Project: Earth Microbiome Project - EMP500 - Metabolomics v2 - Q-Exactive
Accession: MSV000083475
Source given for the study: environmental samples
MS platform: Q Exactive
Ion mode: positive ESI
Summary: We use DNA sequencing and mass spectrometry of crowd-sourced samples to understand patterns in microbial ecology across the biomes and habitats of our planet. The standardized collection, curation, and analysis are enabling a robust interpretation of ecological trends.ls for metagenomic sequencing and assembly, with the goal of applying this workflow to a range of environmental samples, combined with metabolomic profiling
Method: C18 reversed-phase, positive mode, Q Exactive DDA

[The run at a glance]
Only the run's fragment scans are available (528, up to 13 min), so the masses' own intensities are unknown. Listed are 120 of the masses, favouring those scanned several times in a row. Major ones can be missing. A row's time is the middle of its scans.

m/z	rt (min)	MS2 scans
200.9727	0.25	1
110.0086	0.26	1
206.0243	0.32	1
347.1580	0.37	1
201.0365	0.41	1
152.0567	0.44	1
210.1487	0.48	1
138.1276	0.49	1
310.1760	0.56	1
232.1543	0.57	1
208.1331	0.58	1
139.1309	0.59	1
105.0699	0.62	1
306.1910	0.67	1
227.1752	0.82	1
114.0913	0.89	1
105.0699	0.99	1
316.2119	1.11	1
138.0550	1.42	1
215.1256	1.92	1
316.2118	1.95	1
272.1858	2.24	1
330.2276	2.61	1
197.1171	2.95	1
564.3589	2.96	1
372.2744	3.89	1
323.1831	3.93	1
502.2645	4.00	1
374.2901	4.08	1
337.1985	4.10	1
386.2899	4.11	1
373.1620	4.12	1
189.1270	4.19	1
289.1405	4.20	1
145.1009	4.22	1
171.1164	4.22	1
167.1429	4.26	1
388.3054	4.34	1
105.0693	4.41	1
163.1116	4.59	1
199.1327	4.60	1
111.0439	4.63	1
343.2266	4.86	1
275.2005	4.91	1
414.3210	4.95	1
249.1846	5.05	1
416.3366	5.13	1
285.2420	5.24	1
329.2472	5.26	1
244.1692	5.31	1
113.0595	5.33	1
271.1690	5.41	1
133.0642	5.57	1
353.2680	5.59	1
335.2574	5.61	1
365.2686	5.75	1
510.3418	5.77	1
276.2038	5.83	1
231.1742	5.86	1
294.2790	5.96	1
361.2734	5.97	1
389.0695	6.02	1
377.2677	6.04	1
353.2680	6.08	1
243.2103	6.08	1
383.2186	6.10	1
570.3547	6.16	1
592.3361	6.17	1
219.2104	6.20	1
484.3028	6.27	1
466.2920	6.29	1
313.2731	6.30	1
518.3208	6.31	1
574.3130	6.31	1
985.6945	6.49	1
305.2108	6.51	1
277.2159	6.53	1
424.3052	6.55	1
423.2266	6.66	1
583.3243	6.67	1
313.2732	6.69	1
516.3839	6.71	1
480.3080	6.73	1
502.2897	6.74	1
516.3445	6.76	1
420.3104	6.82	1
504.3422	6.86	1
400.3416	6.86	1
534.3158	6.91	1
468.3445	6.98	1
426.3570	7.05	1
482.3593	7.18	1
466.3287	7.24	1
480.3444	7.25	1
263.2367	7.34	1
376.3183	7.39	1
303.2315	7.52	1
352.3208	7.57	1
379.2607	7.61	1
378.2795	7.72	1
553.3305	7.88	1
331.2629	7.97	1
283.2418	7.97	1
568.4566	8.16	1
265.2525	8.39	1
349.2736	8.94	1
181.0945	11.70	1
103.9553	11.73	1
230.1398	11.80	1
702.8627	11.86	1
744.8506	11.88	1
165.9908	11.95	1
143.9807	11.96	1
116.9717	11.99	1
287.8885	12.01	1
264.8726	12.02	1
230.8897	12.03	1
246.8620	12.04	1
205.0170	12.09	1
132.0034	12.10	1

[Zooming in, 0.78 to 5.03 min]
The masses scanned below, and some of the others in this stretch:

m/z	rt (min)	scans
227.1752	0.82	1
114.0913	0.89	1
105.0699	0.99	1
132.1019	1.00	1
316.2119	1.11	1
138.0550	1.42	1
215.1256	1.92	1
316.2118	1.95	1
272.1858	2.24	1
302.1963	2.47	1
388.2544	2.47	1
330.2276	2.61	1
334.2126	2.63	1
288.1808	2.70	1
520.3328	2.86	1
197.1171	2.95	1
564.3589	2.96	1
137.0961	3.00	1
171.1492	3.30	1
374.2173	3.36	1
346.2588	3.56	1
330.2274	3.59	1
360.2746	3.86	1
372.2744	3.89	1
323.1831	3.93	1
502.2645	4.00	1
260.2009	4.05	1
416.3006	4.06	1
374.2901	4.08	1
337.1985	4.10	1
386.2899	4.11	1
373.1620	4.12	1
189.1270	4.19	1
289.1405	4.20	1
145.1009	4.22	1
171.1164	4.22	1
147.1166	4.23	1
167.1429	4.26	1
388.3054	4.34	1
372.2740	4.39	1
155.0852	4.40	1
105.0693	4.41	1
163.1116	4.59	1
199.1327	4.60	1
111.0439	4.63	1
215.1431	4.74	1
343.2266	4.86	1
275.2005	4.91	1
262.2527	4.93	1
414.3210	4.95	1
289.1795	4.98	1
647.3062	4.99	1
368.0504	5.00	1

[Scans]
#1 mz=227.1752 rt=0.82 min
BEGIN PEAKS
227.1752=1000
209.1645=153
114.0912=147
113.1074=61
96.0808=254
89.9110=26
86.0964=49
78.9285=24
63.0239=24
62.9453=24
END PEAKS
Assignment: Ion formula C12H23N2O2+; adduct and structure open. Confidence 1.00.
Fragment ions:
- 63.0239 C5H3+
- 86.0964 C5H12N+
- 96.0808 C6H10N+
- 113.1074 C6H13N2+
- 114.0912 C6H12NO+
- 209.1645 C12H21N2O+
- 227.1752 precursor

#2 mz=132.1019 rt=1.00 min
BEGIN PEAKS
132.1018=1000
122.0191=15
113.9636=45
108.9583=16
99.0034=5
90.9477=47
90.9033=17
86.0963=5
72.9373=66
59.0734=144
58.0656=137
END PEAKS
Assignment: Ion formula C6H14NO2+; adduct and structure open. Confidence 1.00.
Fragment ions:
- 58.0656 C3H8N+
- 132.1018 precursor
Chance of each structure:
- Alanine betaine, CC(C(=O)[O-])[N+](C)(C)C as [M+H]+: 37%
- Beta-alanine betaine, C[N+](C)(C)CCC(=O)[O-] as [M+H]+: 5%
- (3-hydroxy-2-oxopropyl)-trimethylazanium, C[N+](C)(C)CC(=O)CO as [M]+: 5%
- (1-hydroxy-2-oxopropyl)-trimethylazanium, CC(=O)C(O)[N+](C)(C)C as [M]+: 4%
- something else: 49%

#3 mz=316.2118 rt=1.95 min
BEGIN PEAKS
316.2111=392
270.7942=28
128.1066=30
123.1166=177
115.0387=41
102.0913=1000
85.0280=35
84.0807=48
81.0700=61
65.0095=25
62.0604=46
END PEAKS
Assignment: C16H30NO5+; most likely C16H29NO5 as [M+H]+. No structure assigned. Confidence 0.90.
Fragment ions:
- 62.0604 C2H8NO+
- 81.0700 C6H9+
- 84.0807 C5H10N+
- 102.0913 C5H12NO+
- 115.0387 C5H7O3+
- 123.1166 C9H15+
- 316.2111 precursor
Chance of each structure for C16H29NO5 [M+H]+:
- COC(=O)CCC(=O)OCCN1C(C)(C)CC(O)CC1(C)C: 11%
- CC1(C)CC(OC(=O)CCCC(=O)O)CC(C)(C)N1CCO (in silico): 3%
- COC(=O)CCC(=O)OC1CC(C)(C)N(CCO)C(C)(C)C1 (in silico): 3%
- something else: 83%

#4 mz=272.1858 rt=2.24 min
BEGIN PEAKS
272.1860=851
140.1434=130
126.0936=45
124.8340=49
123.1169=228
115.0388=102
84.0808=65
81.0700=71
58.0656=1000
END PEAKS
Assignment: C14H26NO4+; most likely C14H25NO4 as [M+H]+. No structure assigned. Confidence 0.98.
Fragment ions:
- 58.0656 C3H8N+
- 81.0700 C6H9+
- 84.0808 C5H10N+
- 115.0388 C5H7O3+
- 123.1169 C9H15+
- 140.1434 C9H18N+
- 272.1860 precursor
Chance of each structure for C14H25NO4 [M+H]+:
- COC(=O)CCC(=O)OC1CC(C)(C)NC(C)(C)C1: 25%
- CC1(C)CC(OC(=O)CCCC(=O)O)CC(C)(C)N1: 23%
- CC(CC(=O)OC1CC(C)(C)NC(C)(C)C1)C(=O)O: 4%
- something else: 48%

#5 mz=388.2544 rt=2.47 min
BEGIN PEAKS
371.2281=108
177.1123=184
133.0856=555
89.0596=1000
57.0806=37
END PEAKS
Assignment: Octaethylene glycol, OCCOCCOCCOCCOCCOCCOCCOCCO; C16H34O9, [M+NH4]+. No standard was run. Confidence 0.91.
Fragment ions:
- 89.0596 C4H9O2+ (piece *CCOCCO)
- 133.0856 C6H13O3+ (piece *CCOCCOCCO)
- 177.1123 C8H17O4+ (piece *CCOCCOCCOCCO)
- 371.2281 C16H35O9+
Chance of each structure for C16H34O9 [M+NH4]+:
- Octaethylene glycol, OCCOCCOCCOCCOCCOCCOCCOCCO: 91%
- something else: 9%

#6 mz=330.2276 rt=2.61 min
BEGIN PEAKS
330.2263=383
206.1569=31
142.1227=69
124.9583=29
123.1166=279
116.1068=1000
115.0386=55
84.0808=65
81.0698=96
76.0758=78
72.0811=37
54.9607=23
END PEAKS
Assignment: C17H32NO5+; most likely C17H31NO5 as [M+H]+. No structure assigned. Confidence 0.97. Class: Fatty Acyls.
Fragment ions:
- 76.0758 C3H10NO+
- 81.0698 C6H9+
- 84.0808 C5H10N+
- 115.0386 C5H7O3+
- 116.1068 C6H14NO+
- 123.1166 C9H15+
- 142.1227 C8H16NO+
- 330.2263 precursor
Chance of each structure for C17H31NO5 [M+H]+:
- COCCN1C(C)(C)CC(OC(=O)CCCC(=O)O)CC1(C)C (in silico): 9%
- COCCN1C(C)(C)CC(OC(=O)CCC(=O)OC)CC1(C)C (in silico): 6%
- something else: 85%

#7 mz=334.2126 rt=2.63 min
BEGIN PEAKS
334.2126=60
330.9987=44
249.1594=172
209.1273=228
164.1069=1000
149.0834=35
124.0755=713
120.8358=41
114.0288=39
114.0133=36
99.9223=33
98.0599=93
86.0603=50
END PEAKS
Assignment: C18H28N3O3+; most likely C18H27N3O3 as [M+H]+. No structure assigned. Confidence 0.92.
Fragment ions:
- 86.0603 C4H8NO+
- 98.0599 C5H8NO+
- 124.0755 C7H10NO+
- 164.1069 C10H14NO+
- 209.1273 C11H17N2O2+
- 249.1594 C14H21N2O2+
- 334.2126 precursor
Chance of each structure for C18H27N3O3 [M+H]+:
- O=C1CCCN1C=CCC(CCN1CCCC1=O)N1CCCC1=O (in silico): 7%
- O=C1CCCN1C1CC(N2CCCC2=O)CC(N2CCCC2=O)C1 (in silico): 3%
- something else: 90%

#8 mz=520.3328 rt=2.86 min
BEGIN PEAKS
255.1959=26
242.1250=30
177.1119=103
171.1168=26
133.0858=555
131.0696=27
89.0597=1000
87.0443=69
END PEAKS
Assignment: Putatively undecaethylene glycol (C22H46O12, [M+NH4]+): OCCOCCOCCOCCOCCOCCOCCOCCOCCOCCOCCO.
Fragment ions:
- 87.0443 C4H7O2+
- 89.0597 C4H9O2+ (piece *CCOCCO)
- 131.0696 C6H11O3+
- 133.0858 C6H13O3+ (piece *CCOCCOCCO)
- 177.1119 C8H17O4+ (piece *CCOCCOCCOCCO)

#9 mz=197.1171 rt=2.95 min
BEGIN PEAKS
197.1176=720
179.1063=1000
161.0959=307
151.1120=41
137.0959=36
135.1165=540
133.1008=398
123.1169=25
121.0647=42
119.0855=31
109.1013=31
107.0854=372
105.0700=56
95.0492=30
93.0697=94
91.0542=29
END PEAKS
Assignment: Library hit: Loliolide; C11H16O3; [M+H]+; C1C(O)CC(C)(C)C2=CC(=O)OC12C.
Fragment ions:
- 91.0542 C7H7+
- 93.0697 C7H9+
- 95.0492 C6H7O+
- 105.0700 C8H9+
- 107.0854 C8H11+
- 109.1013 C8H13+
- 119.0855 C9H11+
- 121.0647 C8H9O+
- 123.1169 C9H15+
- 133.1008 C10H13+
- 135.1165 C10H15+
- 137.0959 C9H13O+
- 151.1120 C10H15O+
- 161.0959 C11H13O+
- 179.1063 C11H15O2+
- 197.1176 precursor

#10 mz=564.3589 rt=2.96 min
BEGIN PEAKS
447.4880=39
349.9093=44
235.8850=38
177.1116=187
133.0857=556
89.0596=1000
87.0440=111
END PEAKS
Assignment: dodecaethylene glycol, OCCOCCOCCOCCOCCOCCOCCOCCOCCOCCOCCOCCO; C24H50O13, [M+NH4]+. No standard was run. Confidence 0.96.
Fragment ions:
- 87.0440 C4H7O2+
- 89.0596 C4H9O2+ (piece *CCOCCO)
- 133.0857 C6H13O3+ (piece *CCOCCOCCO)
- 177.1116 C8H17O4+ (piece *CCOCCOCCOCCO)
Chance of each structure for C24H50O13 [M+NH4]+:
- dodecaethylene glycol, OCCOCCOCCOCCOCCOCCOCCOCCOCCOCCOCCOCCO: 96%
- something else: 4%

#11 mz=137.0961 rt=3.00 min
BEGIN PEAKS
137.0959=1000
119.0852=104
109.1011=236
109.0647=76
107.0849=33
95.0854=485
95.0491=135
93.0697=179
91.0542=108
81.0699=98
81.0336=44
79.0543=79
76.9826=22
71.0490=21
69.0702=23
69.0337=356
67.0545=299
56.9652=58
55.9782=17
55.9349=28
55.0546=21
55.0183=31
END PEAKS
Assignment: Ion formula C9H13O+; adduct and structure open. Confidence 1.00.
Fragment ions:
- 55.0183 C3H3O+
- 55.0546 C4H7+
- 67.0545 C5H7+
- 69.0337 C4H5O+
- 69.0702 C5H9+
- 71.0490 C4H7O+
- 79.0543 C6H7+
- 81.0336 C5H5O+
- 81.0699 C6H9+
- 91.0542 C7H7+
- 93.0697 C7H9+
- 95.0491 C6H7O+
- 95.0854 C7H11+
- 107.0849 C8H11+
- 109.0647 C7H9O+
- 109.1011 C8H13+
- 119.0852 C9H11+
- 137.0959 precursor

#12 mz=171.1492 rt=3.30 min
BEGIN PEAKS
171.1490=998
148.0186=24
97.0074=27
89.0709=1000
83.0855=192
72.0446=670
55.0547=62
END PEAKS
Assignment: C9H19N2O+; most likely C9H18N2O as [M+H]+. No structure assigned. Confidence 0.90.
Fragment ions:
- 55.0547 C4H7+
- 72.0446 C3H6NO+
- 83.0855 C6H11+
- 89.0709 C3H9N2O+
- 171.1490 precursor
Chance of each structure for C9H18N2O [M+H]+:
- 3-Cyclohexyl-1,1-dimethylurea, CN(C)C(=O)NC1CCCCC1: 28%
- something else: 72%

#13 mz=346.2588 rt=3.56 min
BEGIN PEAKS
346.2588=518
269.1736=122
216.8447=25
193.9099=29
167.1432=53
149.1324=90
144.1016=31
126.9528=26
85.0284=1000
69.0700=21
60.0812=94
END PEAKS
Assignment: Lipid: CAR 11:0;O (C18H35NO5, [M+H]+).
Fragment ions:
- 60.0812 C3H10N+
- 85.0284 C4H5O2+
- 149.1324 C11H17+
- 167.1432 C11H19O+
- 269.1736 C15H25O4+
- 346.2588 precursor

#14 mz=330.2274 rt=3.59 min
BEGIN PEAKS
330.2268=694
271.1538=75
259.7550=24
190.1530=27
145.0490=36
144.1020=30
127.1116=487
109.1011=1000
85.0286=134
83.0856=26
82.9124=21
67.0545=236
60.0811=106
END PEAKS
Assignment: C17H32NO5+; most likely C17H31NO5 as [M+H]+. No structure assigned. Confidence 0.90.
Fragment ions:
- 60.0811 C3H10N+
- 67.0545 C5H7+
- 85.0286 C4H5O2+
- 109.1011 C8H13+
- 127.1116 C8H15O+
- 271.1538 C14H23O5+
- 330.2268 precursor

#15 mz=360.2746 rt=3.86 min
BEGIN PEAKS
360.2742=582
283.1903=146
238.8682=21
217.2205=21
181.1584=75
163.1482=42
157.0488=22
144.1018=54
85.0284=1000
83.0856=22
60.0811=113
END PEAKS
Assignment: CAR 12:0;O, C19H37NO5, [M+H]+; acylcarnitine by its class-specific fragments. Only the carbons, unsaturation and extra oxygens of the chain are known.
Fragment ions:
- 60.0811 C3H10N+
- 85.0284 C4H5O2+
- 144.1018 C7H14NO2+
- 163.1482 C12H19+
- 181.1584 C12H21O+
- 283.1903 C16H27O4+
- 360.2742 precursor

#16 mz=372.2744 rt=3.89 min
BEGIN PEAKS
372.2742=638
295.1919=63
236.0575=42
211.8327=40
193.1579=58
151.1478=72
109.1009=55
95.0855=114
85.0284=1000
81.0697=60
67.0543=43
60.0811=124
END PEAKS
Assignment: [M+H]+ of CAR 13:1;O, C20H37NO5 (rule-based lipid annotation). Only the carbons, unsaturation and extra oxygens of the chain are known.
Fragment ions:
- 60.0811 C3H10N+
- 67.0543 C5H7+
- 81.0697 C6H9+
- 85.0284 C4H5O2+
- 95.0855 C7H11+
- 109.1009 C8H13+
- 151.1478 C11H19+
- 193.1579 C13H21O+
- 372.2742 precursor

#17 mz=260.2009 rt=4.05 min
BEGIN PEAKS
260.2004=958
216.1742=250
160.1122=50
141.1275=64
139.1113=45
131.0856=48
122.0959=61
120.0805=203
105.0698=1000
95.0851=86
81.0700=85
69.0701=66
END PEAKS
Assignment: Ion formula C17H26NO+; adduct and structure open. Confidence 1.00.
Fragment ions:
- 69.0701 C5H9+
- 81.0700 C6H9+
- 95.0851 C7H11+
- 105.0698 C8H9+
- 120.0805 C8H10N+
- 122.0959 C8H12N+
- 131.0856 C10H11+
- 139.1113 C9H15O+
- 141.1275 C9H17O+
- 160.1122 C11H14N+
- 216.1742 C15H22N+
- 260.2004 precursor

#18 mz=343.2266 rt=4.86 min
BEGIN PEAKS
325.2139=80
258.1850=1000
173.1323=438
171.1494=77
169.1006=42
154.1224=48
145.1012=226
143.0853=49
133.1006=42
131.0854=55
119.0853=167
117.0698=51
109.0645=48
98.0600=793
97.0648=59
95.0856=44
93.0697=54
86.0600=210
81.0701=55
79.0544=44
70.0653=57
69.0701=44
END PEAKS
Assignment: Ion formula C22H31O3+; adduct and structure open. This scan alone may not settle the call.

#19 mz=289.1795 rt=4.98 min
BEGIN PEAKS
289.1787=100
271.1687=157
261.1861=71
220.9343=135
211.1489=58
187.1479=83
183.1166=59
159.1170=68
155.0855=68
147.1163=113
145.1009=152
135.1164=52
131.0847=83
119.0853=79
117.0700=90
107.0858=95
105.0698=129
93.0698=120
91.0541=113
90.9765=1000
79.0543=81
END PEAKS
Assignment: Ion formula C18H25O3+; adduct and structure open. This scan alone may not settle the call. Much of the strong signal is not assigned to this ion.

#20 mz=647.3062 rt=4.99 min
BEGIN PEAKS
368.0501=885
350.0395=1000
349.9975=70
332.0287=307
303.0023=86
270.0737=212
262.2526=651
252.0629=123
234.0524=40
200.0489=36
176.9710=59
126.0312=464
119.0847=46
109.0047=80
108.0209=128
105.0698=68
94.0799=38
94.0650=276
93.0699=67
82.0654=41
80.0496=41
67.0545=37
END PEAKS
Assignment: Low-mass fragments fit 105.0698 C8H9+, 94.0650 C6H8N+, 93.0699 C7H9+.

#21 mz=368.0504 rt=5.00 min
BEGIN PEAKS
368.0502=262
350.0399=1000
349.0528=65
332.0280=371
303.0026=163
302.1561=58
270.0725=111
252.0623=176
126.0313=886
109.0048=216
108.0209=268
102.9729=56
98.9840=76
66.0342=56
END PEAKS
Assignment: Mass differences fit H2O to 350.0399, H3PO4 to 270.0725. Tentative formulas, best first: C13H16NNaO8P+, score 0.70; C8H20NO11P2+, score 0.28. If right, neutral C13H16NO8P, [M+Na]+. If C13H16NNaO8P+: fragment formulas: 350.0399 C13H14NNaO7P+, 270.0725 C13H13NNaO4+, 66.0342 C4H4N+.

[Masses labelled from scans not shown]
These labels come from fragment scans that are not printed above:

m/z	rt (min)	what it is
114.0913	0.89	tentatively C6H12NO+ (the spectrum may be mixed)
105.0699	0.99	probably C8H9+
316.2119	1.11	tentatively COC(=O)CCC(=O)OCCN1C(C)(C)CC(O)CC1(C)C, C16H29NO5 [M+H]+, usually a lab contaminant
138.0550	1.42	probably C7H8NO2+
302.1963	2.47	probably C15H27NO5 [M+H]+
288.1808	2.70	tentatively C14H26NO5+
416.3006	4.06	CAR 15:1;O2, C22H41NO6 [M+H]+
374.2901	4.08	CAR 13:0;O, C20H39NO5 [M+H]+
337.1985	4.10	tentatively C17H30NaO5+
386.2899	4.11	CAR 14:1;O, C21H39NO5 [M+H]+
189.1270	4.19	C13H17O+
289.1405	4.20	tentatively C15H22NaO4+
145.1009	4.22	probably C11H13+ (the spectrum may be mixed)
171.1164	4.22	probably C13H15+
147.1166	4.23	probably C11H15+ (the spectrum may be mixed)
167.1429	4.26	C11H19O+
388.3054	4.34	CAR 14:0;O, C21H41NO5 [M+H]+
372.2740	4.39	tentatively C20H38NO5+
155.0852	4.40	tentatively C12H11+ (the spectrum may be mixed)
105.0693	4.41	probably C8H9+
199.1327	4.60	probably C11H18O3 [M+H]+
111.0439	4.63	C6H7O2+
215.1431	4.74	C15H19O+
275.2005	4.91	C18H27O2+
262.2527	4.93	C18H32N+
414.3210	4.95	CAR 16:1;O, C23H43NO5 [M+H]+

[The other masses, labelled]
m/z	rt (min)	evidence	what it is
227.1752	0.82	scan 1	C12H23N2O2+
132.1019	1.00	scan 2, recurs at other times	C6H14NO2+ (perhaps background, or a peak's tail)
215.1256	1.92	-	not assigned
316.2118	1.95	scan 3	probably C16H29NO5 [M+H]+
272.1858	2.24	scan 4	probably C14H25NO4 [M+H]+
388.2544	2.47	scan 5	Octaethylene glycol, C16H34O9 [M+NH4]+, usually a lab contaminant
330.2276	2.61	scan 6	probably C17H31NO5 [M+H]+
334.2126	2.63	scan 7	probably C18H27N3O3 [M+H]+
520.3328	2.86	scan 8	putatively undecaethylene glycol, C22H46O12 [M+NH4]+, usually a lab contaminant
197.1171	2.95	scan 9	putatively Loliolide, C11H16O3 [M+H]+
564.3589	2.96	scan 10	dodecaethylene glycol, C24H50O13 [M+NH4]+, usually a lab contaminant
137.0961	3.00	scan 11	C9H13O+
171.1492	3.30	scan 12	probably C9H18N2O [M+H]+
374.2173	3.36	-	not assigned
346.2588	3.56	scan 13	CAR 11:0;O, C18H35NO5 [M+H]+
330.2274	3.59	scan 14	probably C17H31NO5 [M+H]+
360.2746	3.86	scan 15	CAR 12:0;O, C19H37NO5 [M+H]+
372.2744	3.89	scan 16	CAR 13:1;O, C20H37NO5 [M+H]+
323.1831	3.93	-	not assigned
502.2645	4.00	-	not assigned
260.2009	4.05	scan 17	C17H26NO+
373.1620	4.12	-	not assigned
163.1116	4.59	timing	probably [M+H-2H2O]+ of the molecule that gives 199.1327 (C11H18O3)
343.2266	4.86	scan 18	probably C22H31O3+
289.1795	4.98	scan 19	probably C18H25O3+ (the spectrum may be mixed)
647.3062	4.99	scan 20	not assigned
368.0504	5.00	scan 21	not assigned

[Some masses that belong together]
- At 4.60 min, 2 masses probably come from one molecule, C11H18O3: 199.1327 [M+H]+ and 163.1116 [M+H-2H2O]+.